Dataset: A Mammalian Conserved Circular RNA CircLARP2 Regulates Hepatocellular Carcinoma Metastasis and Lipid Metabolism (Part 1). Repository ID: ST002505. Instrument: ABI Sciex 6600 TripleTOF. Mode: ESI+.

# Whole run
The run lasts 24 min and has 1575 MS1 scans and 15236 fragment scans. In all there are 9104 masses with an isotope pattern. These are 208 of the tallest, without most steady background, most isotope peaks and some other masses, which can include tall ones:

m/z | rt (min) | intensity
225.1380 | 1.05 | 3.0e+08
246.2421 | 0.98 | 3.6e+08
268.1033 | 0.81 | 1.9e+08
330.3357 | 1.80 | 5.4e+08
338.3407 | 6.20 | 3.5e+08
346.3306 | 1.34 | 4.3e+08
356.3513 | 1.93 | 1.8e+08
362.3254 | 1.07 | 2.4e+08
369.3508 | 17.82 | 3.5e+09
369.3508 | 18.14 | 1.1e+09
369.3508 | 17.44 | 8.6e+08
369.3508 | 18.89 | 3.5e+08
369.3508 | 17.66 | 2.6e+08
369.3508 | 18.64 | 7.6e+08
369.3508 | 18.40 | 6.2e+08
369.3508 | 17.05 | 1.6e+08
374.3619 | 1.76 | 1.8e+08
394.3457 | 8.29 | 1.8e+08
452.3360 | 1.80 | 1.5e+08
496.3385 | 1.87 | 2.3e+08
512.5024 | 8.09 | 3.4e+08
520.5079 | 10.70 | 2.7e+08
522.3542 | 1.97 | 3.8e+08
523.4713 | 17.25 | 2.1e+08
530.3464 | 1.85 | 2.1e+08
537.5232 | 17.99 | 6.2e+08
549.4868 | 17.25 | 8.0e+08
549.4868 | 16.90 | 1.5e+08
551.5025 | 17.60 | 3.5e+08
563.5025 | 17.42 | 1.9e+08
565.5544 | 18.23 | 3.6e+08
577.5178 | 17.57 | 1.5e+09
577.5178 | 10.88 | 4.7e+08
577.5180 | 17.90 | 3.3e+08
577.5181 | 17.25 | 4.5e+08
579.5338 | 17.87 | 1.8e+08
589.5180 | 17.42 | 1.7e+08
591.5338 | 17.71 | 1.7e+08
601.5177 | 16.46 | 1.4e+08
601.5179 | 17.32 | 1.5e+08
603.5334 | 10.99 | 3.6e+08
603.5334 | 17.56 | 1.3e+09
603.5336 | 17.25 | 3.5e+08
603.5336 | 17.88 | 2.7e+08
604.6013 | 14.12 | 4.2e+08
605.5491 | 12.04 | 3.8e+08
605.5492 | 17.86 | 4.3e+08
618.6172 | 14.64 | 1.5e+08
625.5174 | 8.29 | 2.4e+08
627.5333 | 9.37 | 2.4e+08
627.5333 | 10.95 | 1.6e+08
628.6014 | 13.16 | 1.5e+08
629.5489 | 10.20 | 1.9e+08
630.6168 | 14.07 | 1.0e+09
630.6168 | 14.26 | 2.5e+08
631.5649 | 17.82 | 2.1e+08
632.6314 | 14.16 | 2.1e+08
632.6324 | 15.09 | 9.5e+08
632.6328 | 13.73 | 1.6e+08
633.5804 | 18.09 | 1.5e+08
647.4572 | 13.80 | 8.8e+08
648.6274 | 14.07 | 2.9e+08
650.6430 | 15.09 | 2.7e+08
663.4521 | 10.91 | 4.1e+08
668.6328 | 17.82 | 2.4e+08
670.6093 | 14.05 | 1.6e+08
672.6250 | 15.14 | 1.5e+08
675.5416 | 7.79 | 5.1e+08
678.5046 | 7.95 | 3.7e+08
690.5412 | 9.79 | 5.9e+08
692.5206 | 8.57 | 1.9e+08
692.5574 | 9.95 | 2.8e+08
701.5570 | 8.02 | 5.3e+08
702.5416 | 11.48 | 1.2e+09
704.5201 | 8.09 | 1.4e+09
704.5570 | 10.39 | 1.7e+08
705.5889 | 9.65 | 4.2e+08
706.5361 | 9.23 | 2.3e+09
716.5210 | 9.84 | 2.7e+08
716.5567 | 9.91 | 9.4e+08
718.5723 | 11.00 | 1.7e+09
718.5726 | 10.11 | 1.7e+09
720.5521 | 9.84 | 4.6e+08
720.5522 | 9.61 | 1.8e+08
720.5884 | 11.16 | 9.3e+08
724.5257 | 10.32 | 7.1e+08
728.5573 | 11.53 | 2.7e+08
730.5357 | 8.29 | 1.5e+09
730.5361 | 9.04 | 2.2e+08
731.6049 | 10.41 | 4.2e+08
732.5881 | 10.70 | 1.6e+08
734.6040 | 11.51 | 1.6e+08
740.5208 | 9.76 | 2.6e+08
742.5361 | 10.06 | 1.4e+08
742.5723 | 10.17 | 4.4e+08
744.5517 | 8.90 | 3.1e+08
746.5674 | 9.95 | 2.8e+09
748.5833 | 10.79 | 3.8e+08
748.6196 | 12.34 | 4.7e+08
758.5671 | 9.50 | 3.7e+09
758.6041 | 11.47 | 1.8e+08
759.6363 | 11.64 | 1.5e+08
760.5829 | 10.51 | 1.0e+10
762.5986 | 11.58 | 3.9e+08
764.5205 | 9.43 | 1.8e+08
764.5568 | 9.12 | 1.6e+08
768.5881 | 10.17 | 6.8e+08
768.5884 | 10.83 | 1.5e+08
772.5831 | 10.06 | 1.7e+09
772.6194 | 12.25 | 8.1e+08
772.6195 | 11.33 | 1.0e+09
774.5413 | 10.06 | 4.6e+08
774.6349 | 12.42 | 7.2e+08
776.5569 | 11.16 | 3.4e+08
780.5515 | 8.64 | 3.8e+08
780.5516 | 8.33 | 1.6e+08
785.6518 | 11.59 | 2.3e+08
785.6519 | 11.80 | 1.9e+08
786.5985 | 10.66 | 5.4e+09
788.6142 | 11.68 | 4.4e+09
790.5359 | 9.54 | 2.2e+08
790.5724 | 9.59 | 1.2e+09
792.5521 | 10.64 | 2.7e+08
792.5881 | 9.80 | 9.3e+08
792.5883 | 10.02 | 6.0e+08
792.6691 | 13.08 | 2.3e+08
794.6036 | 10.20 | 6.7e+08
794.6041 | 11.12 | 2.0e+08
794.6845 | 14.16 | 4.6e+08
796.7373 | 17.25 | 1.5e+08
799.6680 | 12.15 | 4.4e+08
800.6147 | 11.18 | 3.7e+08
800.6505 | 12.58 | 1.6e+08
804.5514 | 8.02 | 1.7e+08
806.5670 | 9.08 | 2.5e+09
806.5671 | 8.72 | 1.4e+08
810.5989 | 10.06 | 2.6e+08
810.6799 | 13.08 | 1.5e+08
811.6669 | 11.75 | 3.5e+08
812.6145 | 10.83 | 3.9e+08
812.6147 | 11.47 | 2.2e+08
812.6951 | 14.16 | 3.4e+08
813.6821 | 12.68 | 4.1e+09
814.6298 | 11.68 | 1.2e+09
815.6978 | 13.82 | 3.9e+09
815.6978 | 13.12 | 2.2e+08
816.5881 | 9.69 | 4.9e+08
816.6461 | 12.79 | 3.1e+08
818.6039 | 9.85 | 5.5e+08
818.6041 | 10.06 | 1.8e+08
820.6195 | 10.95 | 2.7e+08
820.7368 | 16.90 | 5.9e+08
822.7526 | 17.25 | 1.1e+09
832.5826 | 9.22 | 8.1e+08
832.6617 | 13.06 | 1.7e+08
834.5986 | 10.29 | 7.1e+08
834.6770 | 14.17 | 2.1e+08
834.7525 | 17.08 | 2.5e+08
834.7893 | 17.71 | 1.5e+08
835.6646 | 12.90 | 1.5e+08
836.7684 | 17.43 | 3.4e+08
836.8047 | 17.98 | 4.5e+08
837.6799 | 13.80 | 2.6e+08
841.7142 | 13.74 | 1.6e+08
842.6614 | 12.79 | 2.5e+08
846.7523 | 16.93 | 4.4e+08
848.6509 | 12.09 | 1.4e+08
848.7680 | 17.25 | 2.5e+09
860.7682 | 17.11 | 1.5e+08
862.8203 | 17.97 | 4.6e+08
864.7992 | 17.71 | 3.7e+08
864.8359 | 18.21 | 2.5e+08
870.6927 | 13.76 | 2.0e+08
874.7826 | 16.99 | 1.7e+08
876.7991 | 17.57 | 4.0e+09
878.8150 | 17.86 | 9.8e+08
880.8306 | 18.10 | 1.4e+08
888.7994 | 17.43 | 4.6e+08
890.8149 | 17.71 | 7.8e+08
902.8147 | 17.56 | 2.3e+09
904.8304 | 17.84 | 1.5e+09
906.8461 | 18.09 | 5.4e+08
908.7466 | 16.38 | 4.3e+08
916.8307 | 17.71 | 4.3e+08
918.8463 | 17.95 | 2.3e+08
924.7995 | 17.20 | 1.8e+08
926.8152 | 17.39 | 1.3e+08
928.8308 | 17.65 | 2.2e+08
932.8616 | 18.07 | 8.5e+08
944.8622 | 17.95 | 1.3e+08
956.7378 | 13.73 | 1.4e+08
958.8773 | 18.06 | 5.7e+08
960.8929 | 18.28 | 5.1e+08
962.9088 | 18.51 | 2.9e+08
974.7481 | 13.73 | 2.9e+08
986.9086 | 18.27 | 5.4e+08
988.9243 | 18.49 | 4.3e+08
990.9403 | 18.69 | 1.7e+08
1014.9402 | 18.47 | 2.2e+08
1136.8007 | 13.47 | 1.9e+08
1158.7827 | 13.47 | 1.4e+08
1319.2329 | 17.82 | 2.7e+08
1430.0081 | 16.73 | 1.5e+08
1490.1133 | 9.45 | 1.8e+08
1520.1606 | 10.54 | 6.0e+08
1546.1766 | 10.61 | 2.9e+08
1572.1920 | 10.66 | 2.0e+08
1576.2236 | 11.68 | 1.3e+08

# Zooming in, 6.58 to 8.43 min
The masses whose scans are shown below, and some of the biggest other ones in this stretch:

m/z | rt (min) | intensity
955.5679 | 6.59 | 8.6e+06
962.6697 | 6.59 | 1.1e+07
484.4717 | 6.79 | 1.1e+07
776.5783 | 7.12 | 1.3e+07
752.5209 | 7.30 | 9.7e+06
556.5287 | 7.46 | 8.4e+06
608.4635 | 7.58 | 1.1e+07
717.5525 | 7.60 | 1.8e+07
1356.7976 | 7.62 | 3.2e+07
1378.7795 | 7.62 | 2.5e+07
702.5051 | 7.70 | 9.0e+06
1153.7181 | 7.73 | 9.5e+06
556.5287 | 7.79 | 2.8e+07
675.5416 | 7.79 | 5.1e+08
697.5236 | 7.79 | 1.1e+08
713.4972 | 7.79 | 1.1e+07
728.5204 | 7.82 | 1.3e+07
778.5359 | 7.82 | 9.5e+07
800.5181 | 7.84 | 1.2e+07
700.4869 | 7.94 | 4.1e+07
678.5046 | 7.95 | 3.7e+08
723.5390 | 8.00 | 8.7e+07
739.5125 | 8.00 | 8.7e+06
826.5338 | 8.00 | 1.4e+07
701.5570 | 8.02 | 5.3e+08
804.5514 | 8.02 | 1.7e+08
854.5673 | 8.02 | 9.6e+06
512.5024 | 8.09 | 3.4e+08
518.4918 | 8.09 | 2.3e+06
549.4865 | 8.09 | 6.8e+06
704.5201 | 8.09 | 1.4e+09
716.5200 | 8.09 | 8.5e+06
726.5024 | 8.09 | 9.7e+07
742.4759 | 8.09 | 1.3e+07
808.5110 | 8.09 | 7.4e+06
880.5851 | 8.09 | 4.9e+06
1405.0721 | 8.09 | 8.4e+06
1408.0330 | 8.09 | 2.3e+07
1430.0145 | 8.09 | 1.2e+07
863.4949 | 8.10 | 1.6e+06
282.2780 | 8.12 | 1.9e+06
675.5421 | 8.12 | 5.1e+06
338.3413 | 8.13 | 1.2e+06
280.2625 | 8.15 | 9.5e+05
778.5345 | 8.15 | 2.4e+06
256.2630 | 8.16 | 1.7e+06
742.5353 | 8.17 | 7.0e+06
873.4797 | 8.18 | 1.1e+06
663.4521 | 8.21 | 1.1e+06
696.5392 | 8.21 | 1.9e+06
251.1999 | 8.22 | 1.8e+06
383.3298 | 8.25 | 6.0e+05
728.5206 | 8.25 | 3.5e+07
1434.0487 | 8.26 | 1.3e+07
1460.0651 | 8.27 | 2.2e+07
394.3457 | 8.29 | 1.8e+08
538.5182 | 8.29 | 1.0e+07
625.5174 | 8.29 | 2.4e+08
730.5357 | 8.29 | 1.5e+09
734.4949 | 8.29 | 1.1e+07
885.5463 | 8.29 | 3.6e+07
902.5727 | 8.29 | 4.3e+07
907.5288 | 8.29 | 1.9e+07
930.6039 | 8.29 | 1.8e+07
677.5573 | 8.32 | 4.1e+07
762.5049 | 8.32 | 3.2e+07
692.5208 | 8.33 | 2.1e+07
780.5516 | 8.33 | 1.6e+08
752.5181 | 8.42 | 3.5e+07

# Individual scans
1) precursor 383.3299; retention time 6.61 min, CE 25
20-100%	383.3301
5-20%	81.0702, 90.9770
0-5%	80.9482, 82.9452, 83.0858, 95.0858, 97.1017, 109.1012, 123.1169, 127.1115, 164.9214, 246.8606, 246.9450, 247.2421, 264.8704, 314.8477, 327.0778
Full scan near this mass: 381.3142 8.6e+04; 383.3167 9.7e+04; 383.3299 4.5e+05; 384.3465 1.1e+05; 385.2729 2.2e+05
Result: Best ion formula, uncertain: C27H43O+. A better scan would help confirm this.

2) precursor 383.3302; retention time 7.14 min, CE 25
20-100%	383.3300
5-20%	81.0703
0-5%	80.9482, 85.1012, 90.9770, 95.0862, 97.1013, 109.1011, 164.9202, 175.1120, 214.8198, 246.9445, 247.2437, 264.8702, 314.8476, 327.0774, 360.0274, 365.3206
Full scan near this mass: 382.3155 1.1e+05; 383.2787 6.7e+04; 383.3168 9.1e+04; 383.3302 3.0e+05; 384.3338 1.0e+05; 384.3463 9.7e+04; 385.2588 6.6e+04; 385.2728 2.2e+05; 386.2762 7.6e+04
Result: Ion formula C27H43O+; adduct and structure open. A better scan would help confirm this.

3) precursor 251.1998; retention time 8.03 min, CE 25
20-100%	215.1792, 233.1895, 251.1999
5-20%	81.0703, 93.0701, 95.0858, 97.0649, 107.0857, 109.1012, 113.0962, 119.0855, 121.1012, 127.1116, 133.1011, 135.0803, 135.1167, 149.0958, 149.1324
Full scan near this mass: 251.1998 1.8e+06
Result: Ion formula C16H27O2+; adduct and structure open. Estimated probability 1.00.
Assigned peaks: 251.1999 C16H27O2+ (precursor); 233.1895 C16H25O+ loss of H2O; 215.1792 C16H23+ loss of 2 H2O; 149.1324 C11H17+; 149.0958 C10H13O+; 135.1167 C10H15+; 135.0803 C9H11O+; 133.1011 C10H13+; 127.1116 C8H15O+; 121.1012 C9H13+; 119.0855 C9H11+; 113.0962 C7H13O+; 109.1012 C8H13+; 107.0857 C8H11+; 97.0649 C6H9O+; 95.0858 C7H11+; 93.0701 C7H9+; 81.0703 C6H9+

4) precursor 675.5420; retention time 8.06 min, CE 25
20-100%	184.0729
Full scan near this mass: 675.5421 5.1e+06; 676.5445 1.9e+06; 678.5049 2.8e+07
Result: Ion C37H76N2O6P+, likely [M+H]+ of C37H75N2O6P; structure open. Estimated probability 0.96.
Assigned peaks: 184.0729 C5H15NO4P+

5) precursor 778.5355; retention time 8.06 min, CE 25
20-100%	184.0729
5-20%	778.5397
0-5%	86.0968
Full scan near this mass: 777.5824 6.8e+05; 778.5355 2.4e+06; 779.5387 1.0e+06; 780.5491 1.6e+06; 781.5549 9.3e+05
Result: Ion C44H77NO8P+, likely [M+H]+ of C44H76NO8P; structure open. Estimated probability 0.97. Likely class: Glycerophospholipids.
Assigned peaks: 778.5397 C44H77NO8P+ (precursor); 184.0729 C5H15NO4P+; 86.0968 C5H12N+

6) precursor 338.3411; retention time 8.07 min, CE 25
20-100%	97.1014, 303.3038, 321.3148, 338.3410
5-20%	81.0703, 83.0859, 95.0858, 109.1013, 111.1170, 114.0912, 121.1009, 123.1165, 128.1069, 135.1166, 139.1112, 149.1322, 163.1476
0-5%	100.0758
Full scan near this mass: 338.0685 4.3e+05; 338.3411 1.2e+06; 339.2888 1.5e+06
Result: Ion C22H44NO+, likely [M+H]+ of C22H43NO; structure open. Estimated probability 0.98. Likely class: Fatty Acyls.
Assigned peaks: 338.3410 C22H44NO+ (precursor); 321.3148 C22H41O+ loss of NH3; 163.1476 C12H19+; 149.1322 C11H17+; 139.1112 C9H15O+; 135.1166 C10H15+; 128.1069 C7H14NO+; 123.1165 C9H15+; 121.1009 C9H13+; 114.0912 C6H12NO+; 111.1170 C8H15+; 109.1013 C8H13+; 100.0758 C5H10NO+; 97.1014 C7H13+; 95.0858 C7H11+; 83.0859 C6H11+; 81.0703 C6H9+

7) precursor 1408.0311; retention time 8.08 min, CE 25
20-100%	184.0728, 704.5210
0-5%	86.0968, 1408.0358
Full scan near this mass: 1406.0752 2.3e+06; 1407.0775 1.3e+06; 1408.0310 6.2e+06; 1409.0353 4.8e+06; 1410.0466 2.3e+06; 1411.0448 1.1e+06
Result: Probably PC 30:1, C38H74NO8P, as [2M+H]+. Another ion of the same compound would help confirm this. Estimated probability 0.89.
Assigned peaks: 1408.0358 C76H149N2O16P2+ (precursor); 184.0728 C5H15NO4P+

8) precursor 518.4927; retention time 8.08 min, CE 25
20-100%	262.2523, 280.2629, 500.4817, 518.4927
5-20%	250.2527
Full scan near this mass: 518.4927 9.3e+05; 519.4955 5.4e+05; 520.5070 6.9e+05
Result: Ion formula C34H64NO2+; adduct and structure open. Estimated probability 1.00.
Assigned peaks: 518.4927 C34H64NO2+ (precursor); 500.4817 C34H62NO+ loss of H2O; 280.2629 C18H34NO+; 262.2523 C18H32N+; 250.2527 C17H32N+

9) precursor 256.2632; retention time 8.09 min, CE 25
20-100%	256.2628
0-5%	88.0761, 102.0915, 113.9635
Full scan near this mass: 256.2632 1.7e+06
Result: Ion C16H34NO+, likely [M+H]+ of C16H33NO; structure open. Estimated probability 0.90.
Assigned peaks: 256.2628 C16H34NO+ (precursor); 102.0915 C5H12NO+; 88.0761 C4H10NO+
Chance of each structure for C16H33NO [M+H]+: Palmitamide, CCCCCCCCCCCCCCCC(N)=O 26%; N-methylpentadecanamide, CCCCCCCCCCCCCCC(=O)NC 4%; N-tetradecylacetamide, CCCCCCCCCCCCCCNC(C)=O 4%; none of these 66%

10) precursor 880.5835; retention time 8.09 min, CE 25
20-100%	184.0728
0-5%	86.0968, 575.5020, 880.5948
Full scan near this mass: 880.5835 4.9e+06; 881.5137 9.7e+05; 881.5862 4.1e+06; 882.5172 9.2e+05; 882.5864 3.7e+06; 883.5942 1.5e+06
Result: Best ion formula, uncertain: C52H83NO8P+. Estimated probability 0.74.
Assigned peaks: 880.5948 C52H83NO8P+ (precursor); 184.0728 C5H15NO4P+; 86.0968 C5H12N+

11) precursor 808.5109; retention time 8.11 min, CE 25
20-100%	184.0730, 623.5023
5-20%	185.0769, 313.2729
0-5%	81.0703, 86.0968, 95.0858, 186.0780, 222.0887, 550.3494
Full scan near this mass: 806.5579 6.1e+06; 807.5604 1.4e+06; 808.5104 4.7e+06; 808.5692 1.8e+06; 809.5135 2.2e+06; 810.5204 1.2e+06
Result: Fragments are those of a phosphatidylserine. Mass fits PS 38:6, C44H74NO10P, as [M+H]+. Only the total of carbons and double bonds is known.
Assigned peaks: 95.0858 C7H11+

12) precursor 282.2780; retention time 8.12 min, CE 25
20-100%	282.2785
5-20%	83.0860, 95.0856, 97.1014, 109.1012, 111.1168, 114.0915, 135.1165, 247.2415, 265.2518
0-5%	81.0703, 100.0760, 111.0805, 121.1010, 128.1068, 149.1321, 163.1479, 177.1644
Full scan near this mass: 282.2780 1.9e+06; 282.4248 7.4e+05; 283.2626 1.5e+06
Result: Ion formula C18H36NO+; adduct and structure open. May be an in-source fragment. Estimated probability 1.00.
Assigned peaks: 282.2785 C18H36NO+ (precursor); 247.2415 C18H31+ loss of H2O + NH3; 149.1321 C11H17+; 135.1165 C10H15+; 128.1068 C7H14NO+; 121.1010 C9H13+; 114.0915 C6H12NO+; 111.1168 C8H15+; 111.0805 C7H11O+; 109.1012 C8H13+; 100.0760 C5H10NO+; 97.1014 C7H13+; 95.0856 C7H11+; 83.0860 C6H11+; 81.0703 C6H9+

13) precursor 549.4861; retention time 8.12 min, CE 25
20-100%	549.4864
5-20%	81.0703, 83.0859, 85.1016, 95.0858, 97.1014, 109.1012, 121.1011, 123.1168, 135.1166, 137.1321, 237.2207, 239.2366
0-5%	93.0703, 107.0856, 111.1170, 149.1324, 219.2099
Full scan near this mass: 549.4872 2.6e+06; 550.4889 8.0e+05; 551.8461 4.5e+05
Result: Ion C35H65O4+, likely [M+H-H2O]+ of C35H66O5; structure open. Estimated probability 0.92.
Assigned peaks: 549.4864 C35H65O4+ (precursor); 239.2366 C16H31O+; 237.2207 C16H29O+; 219.2099 C16H27+; 149.1324 C11H17+; 137.1321 C10H17+; 135.1166 C10H15+; 123.1168 C9H15+; 121.1011 C9H13+; 111.1170 C8H15+; 109.1012 C8H13+; 107.0856 C8H11+; 97.1014 C7H13+; 95.0858 C7H11+; 93.0703 C7H9+; 85.1016 C6H13+; 83.0859 C6H11+; 81.0703 C6H9+

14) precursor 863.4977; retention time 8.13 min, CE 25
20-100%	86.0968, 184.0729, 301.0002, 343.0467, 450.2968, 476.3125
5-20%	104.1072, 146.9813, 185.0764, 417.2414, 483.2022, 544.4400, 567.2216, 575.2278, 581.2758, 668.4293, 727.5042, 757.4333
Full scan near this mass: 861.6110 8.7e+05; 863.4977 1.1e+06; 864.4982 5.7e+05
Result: Small ions: 104.1072 C5H14NO+, 86.0968 C5H12N+. No confident formula. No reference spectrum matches.

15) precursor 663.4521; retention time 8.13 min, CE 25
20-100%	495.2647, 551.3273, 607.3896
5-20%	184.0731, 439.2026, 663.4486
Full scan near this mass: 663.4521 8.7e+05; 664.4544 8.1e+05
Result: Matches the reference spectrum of Tris(2,4-di-tert-butylphenyl)phosphate. Formula C42H63O4P, ion [M+H]+, structure CC(C)(C)c1ccc(OP(=O)(Oc2ccc(C(C)(C)C)cc2C(C)(C)C)Oc2ccc(C(C)(C)C)cc2C(C)(C)C)c(C(C)(C)C)c1.
Assigned peaks: 663.4486 C42H64O4P+ (precursor); 607.3896 C38H56O4P+ loss of C4H8; 551.3273 C34H48O4P+; 439.2026 C26H32O4P+

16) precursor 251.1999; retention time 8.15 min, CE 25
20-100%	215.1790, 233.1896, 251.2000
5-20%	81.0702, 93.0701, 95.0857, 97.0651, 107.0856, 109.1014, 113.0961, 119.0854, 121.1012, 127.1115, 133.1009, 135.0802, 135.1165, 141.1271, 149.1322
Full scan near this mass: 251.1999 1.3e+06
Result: Ion formula C16H27O2+; adduct and structure open. Estimated probability 1.00.
Assigned peaks: 251.2000 C16H27O2+ (precursor); 233.1896 C16H25O+ loss of H2O; 215.1790 C16H23+ loss of 2 H2O; 149.1322 C11H17+; 141.1271 C9H17O+; 135.1165 C10H15+; 135.0802 C9H11O+; 133.1009 C10H13+; 127.1115 C8H15O+; 121.1012 C9H13+; 119.0854 C9H11+; 113.0961 C7H13O+; 109.1014 C8H13+; 107.0856 C8H11+; 97.0651 C6H9O+; 95.0857 C7H11+; 93.0701 C7H9+; 81.0702 C6H9+

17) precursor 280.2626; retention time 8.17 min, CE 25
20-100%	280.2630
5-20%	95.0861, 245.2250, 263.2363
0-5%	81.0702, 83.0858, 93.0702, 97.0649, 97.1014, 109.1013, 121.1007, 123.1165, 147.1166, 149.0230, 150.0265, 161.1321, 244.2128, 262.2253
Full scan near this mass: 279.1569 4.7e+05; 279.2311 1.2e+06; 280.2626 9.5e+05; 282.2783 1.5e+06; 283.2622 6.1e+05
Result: Ion formula C18H34NO+; adduct and structure open. Estimated probability 0.99.
Assigned peaks: 280.2630 C18H34NO+ (precursor); 263.2363 C18H31O+ loss of NH3; 147.1166 C11H15+; 123.1165 C9H15+; 121.1007 C9H13+; 109.1013 C8H13+; 97.1014 C7H13+; 97.0649 C6H9O+; 95.0861 C7H11+; 93.0702 C7H9+; 83.0858 C6H11+; 81.0702 C6H9+

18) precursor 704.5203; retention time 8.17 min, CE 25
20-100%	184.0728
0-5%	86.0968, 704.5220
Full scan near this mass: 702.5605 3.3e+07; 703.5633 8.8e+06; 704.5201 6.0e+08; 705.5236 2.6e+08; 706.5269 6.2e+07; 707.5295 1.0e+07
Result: Elutes with scan 7, and the two masses fit one molecule, C38H74NO8P, as [2M+H]+ there and [M+H]+ here. Lipid PC 30:1 (C38H74NO8P, [M+H]+); chains and positions are not fixed. Estimated probability 0.99.
Assigned peaks: 704.5220 C38H75NO8P+ (precursor); 184.0728 C5H15NO4P+

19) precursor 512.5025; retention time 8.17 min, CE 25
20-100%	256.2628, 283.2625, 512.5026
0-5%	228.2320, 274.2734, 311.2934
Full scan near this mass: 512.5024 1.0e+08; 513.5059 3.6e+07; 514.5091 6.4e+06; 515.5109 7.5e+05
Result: Ion formula C32H66NO3+; adduct and structure open. Estimated probability 0.99.
Assigned peaks: 512.5026 C32H66NO3+ (precursor); 283.2625 C18H35O2+; 274.2734 C16H36NO2+; 256.2628 C16H34NO+; 228.2320 C14H30NO+

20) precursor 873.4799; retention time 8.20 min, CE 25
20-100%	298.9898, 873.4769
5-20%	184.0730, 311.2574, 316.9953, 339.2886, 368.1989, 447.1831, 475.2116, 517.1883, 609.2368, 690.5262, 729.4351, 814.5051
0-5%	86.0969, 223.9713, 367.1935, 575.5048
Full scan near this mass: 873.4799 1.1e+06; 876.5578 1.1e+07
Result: Small ions: 86.0969 C5H12N+. No confident formula. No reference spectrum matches.

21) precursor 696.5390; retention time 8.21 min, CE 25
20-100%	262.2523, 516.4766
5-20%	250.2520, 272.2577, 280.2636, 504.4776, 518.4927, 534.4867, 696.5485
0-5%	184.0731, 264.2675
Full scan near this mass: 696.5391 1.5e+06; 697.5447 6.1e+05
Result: Ion C40H74NO8+, likely [M+H]+ of C40H73NO8; structure open. Estimated probability 0.96.
Assigned peaks: 696.5485 C40H74NO8+ (precursor); 518.4927 C34H64NO2+; 516.4766 C34H62NO2+; 504.4776 C33H62NO2+; 280.2636 C18H34NO+; 272.2577 C16H34NO2+; 262.2523 C18H32N+

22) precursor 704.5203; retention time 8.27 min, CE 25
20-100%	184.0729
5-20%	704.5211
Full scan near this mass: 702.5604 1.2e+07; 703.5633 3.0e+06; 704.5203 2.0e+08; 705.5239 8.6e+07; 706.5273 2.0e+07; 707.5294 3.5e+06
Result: Appears at about the same time as scan 7, and together they fit one molecule, C38H74NO8P, as [2M+H]+ there and [M+H]+ here. Lipid PC 30:1 (C38H74NO8P, [M+H]+); chains and positions are not fixed. Estimated probability 0.99.
Assigned peaks: 704.5211 C38H75NO8P+ (precursor); 184.0729 C5H15NO4P+

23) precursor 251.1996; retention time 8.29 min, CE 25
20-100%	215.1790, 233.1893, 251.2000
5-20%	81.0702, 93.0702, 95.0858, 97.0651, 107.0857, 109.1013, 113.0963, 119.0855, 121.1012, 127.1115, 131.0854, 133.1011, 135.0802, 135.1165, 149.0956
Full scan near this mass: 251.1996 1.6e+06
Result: Ion formula C16H27O2+; adduct and structure open. Estimated probability 1.00.
Assigned peaks: 251.2000 C16H27O2+ (precursor); 233.1893 C16H25O+ loss of H2O; 215.1790 C16H23+ loss of 2 H2O; 149.0956 C10H13O+; 135.1165 C10H15+; 135.0802 C9H11O+; 133.1011 C10H13+; 131.0854 C10H11+; 127.1115 C8H15O+; 121.1012 C9H13+; 119.0855 C9H11+; 113.0963 C7H13O+; 109.1013 C8H13+; 107.0857 C8H11+; 97.0651 C6H9O+; 95.0858 C7H11+; 93.0702 C7H9+; 81.0702 C6H9+

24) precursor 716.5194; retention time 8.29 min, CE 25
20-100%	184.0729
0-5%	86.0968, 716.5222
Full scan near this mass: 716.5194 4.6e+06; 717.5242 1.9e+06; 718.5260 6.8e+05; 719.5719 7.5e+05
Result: Ion C39H75NO8P+, likely [M+H]+ of C39H74NO8P; structure open. Estimated probability 0.96.
Assigned peaks: 716.5222 C39H75NO8P+ (precursor); 184.0729 C5H15NO4P+

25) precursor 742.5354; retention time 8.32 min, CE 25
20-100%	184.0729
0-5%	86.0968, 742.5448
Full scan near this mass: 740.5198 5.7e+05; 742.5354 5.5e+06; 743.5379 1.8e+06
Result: Ion formula C41H77NO8P+; adduct and structure open. Estimated probability 0.99.
Assigned peaks: 742.5448 C41H77NO8P+ (precursor); 184.0729 C5H15NO4P+

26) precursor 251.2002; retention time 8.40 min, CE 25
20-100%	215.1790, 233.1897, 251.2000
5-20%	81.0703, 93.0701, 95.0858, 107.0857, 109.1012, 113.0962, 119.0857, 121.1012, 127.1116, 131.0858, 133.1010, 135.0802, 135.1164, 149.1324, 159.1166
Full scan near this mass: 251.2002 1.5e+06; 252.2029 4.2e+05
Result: Ion formula C16H27O2+; adduct and structure open. Estimated probability 1.00.
Assigned peaks: 251.2000 C16H27O2+ (precursor); 233.1897 C16H25O+ loss of H2O; 215.1790 C16H23+ loss of 2 H2O; 149.1324 C11H17+; 135.1164 C10H15+; 135.0802 C9H11O+; 133.1010 C10H13+; 131.0858 C10H11+; 127.1116 C8H15O+; 121.1012 C9H13+; 119.0857 C9H11+; 113.0962 C7H13O+; 109.1012 C8H13+; 107.0857 C8H11+; 95.0858 C7H11+; 93.0701 C7H9+; 81.0703 C6H9+

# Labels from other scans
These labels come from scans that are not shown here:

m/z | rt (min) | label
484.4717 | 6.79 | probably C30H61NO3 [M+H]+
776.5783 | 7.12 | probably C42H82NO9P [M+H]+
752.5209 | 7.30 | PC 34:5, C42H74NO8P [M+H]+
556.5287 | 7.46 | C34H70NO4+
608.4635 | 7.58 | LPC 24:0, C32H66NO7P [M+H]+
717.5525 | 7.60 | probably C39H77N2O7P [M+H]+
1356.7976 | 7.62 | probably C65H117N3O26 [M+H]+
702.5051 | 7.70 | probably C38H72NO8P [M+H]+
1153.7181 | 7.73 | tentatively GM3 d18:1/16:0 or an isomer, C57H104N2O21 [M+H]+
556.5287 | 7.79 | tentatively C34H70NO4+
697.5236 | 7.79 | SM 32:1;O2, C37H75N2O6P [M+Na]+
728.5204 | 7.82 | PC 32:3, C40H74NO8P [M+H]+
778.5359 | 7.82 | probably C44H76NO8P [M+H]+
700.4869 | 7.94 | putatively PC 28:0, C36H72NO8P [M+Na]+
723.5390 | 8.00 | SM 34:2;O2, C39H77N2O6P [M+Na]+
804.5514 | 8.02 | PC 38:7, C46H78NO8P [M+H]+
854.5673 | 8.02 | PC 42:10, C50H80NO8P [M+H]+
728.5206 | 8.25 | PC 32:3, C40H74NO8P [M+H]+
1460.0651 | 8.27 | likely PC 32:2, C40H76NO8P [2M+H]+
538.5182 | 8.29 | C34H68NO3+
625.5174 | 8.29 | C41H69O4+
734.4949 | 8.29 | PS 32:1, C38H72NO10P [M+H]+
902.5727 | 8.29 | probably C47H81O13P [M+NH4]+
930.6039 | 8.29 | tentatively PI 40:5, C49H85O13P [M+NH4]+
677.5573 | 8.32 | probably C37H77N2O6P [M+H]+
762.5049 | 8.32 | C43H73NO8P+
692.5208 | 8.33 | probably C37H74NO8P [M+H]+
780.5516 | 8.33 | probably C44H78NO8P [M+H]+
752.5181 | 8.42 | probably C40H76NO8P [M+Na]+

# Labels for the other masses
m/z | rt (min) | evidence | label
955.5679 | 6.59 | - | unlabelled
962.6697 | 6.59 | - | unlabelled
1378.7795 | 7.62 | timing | probably [M+Na]+ of the molecule that gives 1356.7976 (C65H117N3O26)
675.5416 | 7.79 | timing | probably [M+H]+ of the molecule that gives 697.5236 (SM 32:1;O2)
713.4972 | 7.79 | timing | probably [M+K]+ of the molecule that gives 697.5236 (SM 32:1;O2)
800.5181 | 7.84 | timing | probably [M+Na]+ of the molecule that gives 778.5359 (C44H76NO8P)
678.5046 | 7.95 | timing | probably [M+H]+ of the molecule that gives 700.4869 (putatively PC 28:0)
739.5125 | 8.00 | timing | probably [M+K]+ of the molecule that gives 723.5390 (SM 34:2;O2)
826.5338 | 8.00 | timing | probably [M+Na]+ of the molecule that gives 804.5514 (PC 38:7)
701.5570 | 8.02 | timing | probably [M+H]+ of the molecule that gives 723.5390 (SM 34:2;O2)
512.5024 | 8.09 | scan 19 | C32H66NO3+
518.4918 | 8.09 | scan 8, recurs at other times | C34H64NO2+ (perhaps background, or a peak's tail)
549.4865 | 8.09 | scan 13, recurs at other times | probably C35H66O5 [M+H-H2O]+ (perhaps background, or a peak's tail)
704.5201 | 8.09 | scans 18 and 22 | PC 30:1, C38H74NO8P [M+H]+
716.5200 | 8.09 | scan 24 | probably C39H74NO8P [M+H]+
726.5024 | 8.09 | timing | probably [M+Na]+ of the molecule that gives 704.5201 (PC 30:1)
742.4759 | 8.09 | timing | probably [M+K]+ of the molecule that gives 704.5201 (PC 30:1)
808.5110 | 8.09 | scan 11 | PS 38:6, C44H74NO10P [M+H]+
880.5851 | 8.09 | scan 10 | tentatively C52H83NO8P+
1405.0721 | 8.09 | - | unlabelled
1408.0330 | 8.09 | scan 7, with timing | probably [2M+H]+ of the molecule that gives 704.5201 (PC 30:1)
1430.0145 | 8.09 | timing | probably [2M+Na]+ of the molecule that gives 704.5201 (PC 30:1)
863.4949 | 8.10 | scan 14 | unlabelled
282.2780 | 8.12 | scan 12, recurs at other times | C18H36NO+ (perhaps background, or a peak's tail)
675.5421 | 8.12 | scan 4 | probably C37H75N2O6P [M+H]+
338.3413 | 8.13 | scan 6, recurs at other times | probably C22H43NO [M+H]+ (perhaps background, or a peak's tail)
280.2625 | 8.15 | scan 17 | C18H34NO+
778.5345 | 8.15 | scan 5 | probably C44H76NO8P [M+H]+
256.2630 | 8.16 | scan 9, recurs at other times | probably C16H33NO [M+H]+ (perhaps background, or a peak's tail)
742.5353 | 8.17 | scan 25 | C41H77NO8P+
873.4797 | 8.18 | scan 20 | unlabelled
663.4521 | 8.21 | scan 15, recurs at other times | putatively Tris(2,4-di-tert-butylphenyl)phosphate, C42H63O4P [M+H]+, usually a lab contaminant (perhaps background, or a peak's tail)
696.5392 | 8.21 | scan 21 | probably C40H73NO8 [M+H]+
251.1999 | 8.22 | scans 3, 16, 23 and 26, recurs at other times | C16H27O2+ (perhaps background, or a peak's tail)
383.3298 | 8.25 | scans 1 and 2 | tentatively C27H43O+
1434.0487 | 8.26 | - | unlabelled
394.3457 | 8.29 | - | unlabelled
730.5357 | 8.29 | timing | probably [M+H]+ of the molecule that gives 1460.0651 (likely PC 32:2)
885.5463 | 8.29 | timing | probably [M+H]+ of the molecule that gives 902.5727 (C47H81O13P)
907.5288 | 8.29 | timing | probably [M+Na]+ of the molecule that gives 902.5727 (C47H81O13P)

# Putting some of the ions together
- At 7.62 min, 2 masses probably come from one molecule, C65H117N3O26: 1356.7976 [M+H]+ and 1378.7795 [M+Na]+.
- At 7.79 min, 3 masses probably come from one molecule, SM 32:1;O2 (C37H75N2O6P): 697.5236 [M+Na]+, 675.5416 [M+H]+ and 713.4972 [M+K]+.
- At 7.82 min, 2 masses probably come from one molecule, C44H76NO8P: 778.5359 [M+H]+ and 800.5181 [M+Na]+.
- At 7.94 min, 2 masses probably come from one molecule, putatively PC 28:0 (C36H72NO8P): 700.4869 [M+Na]+ and 678.5046 [M+H]+.
- At 8.00 min, 3 masses probably come from one molecule, SM 34:2;O2 (C39H77N2O6P): 723.5390 [M+Na]+, 701.5570 [M+H]+ and 739.5125 [M+K]+.
- At 8.02 min, 2 masses probably come from one molecule, PC 38:7 (C46H78NO8P): 804.5514 [M+H]+ and 826.5338 [M+Na]+.
- At 8.09 min, 5 masses probably come from one molecule, PC 30:1 (C38H74NO8P): 704.5201 [M+H]+, 726.5024 [M+Na]+, 742.4759 [M+K]+, 1408.0330 [2M+H]+ and 1430.0145 [2M+Na]+.
- At 8.27 min, 2 masses probably come from one molecule, likely PC 32:2 (C40H76NO8P): 1460.0651 [2M+H]+ and 730.5357 [M+H]+.
- At 8.29 min, 3 masses probably come from one molecule, C47H81O13P: 902.5727 [M+NH4]+, 885.5463 [M+H]+ and 907.5288 [M+Na]+.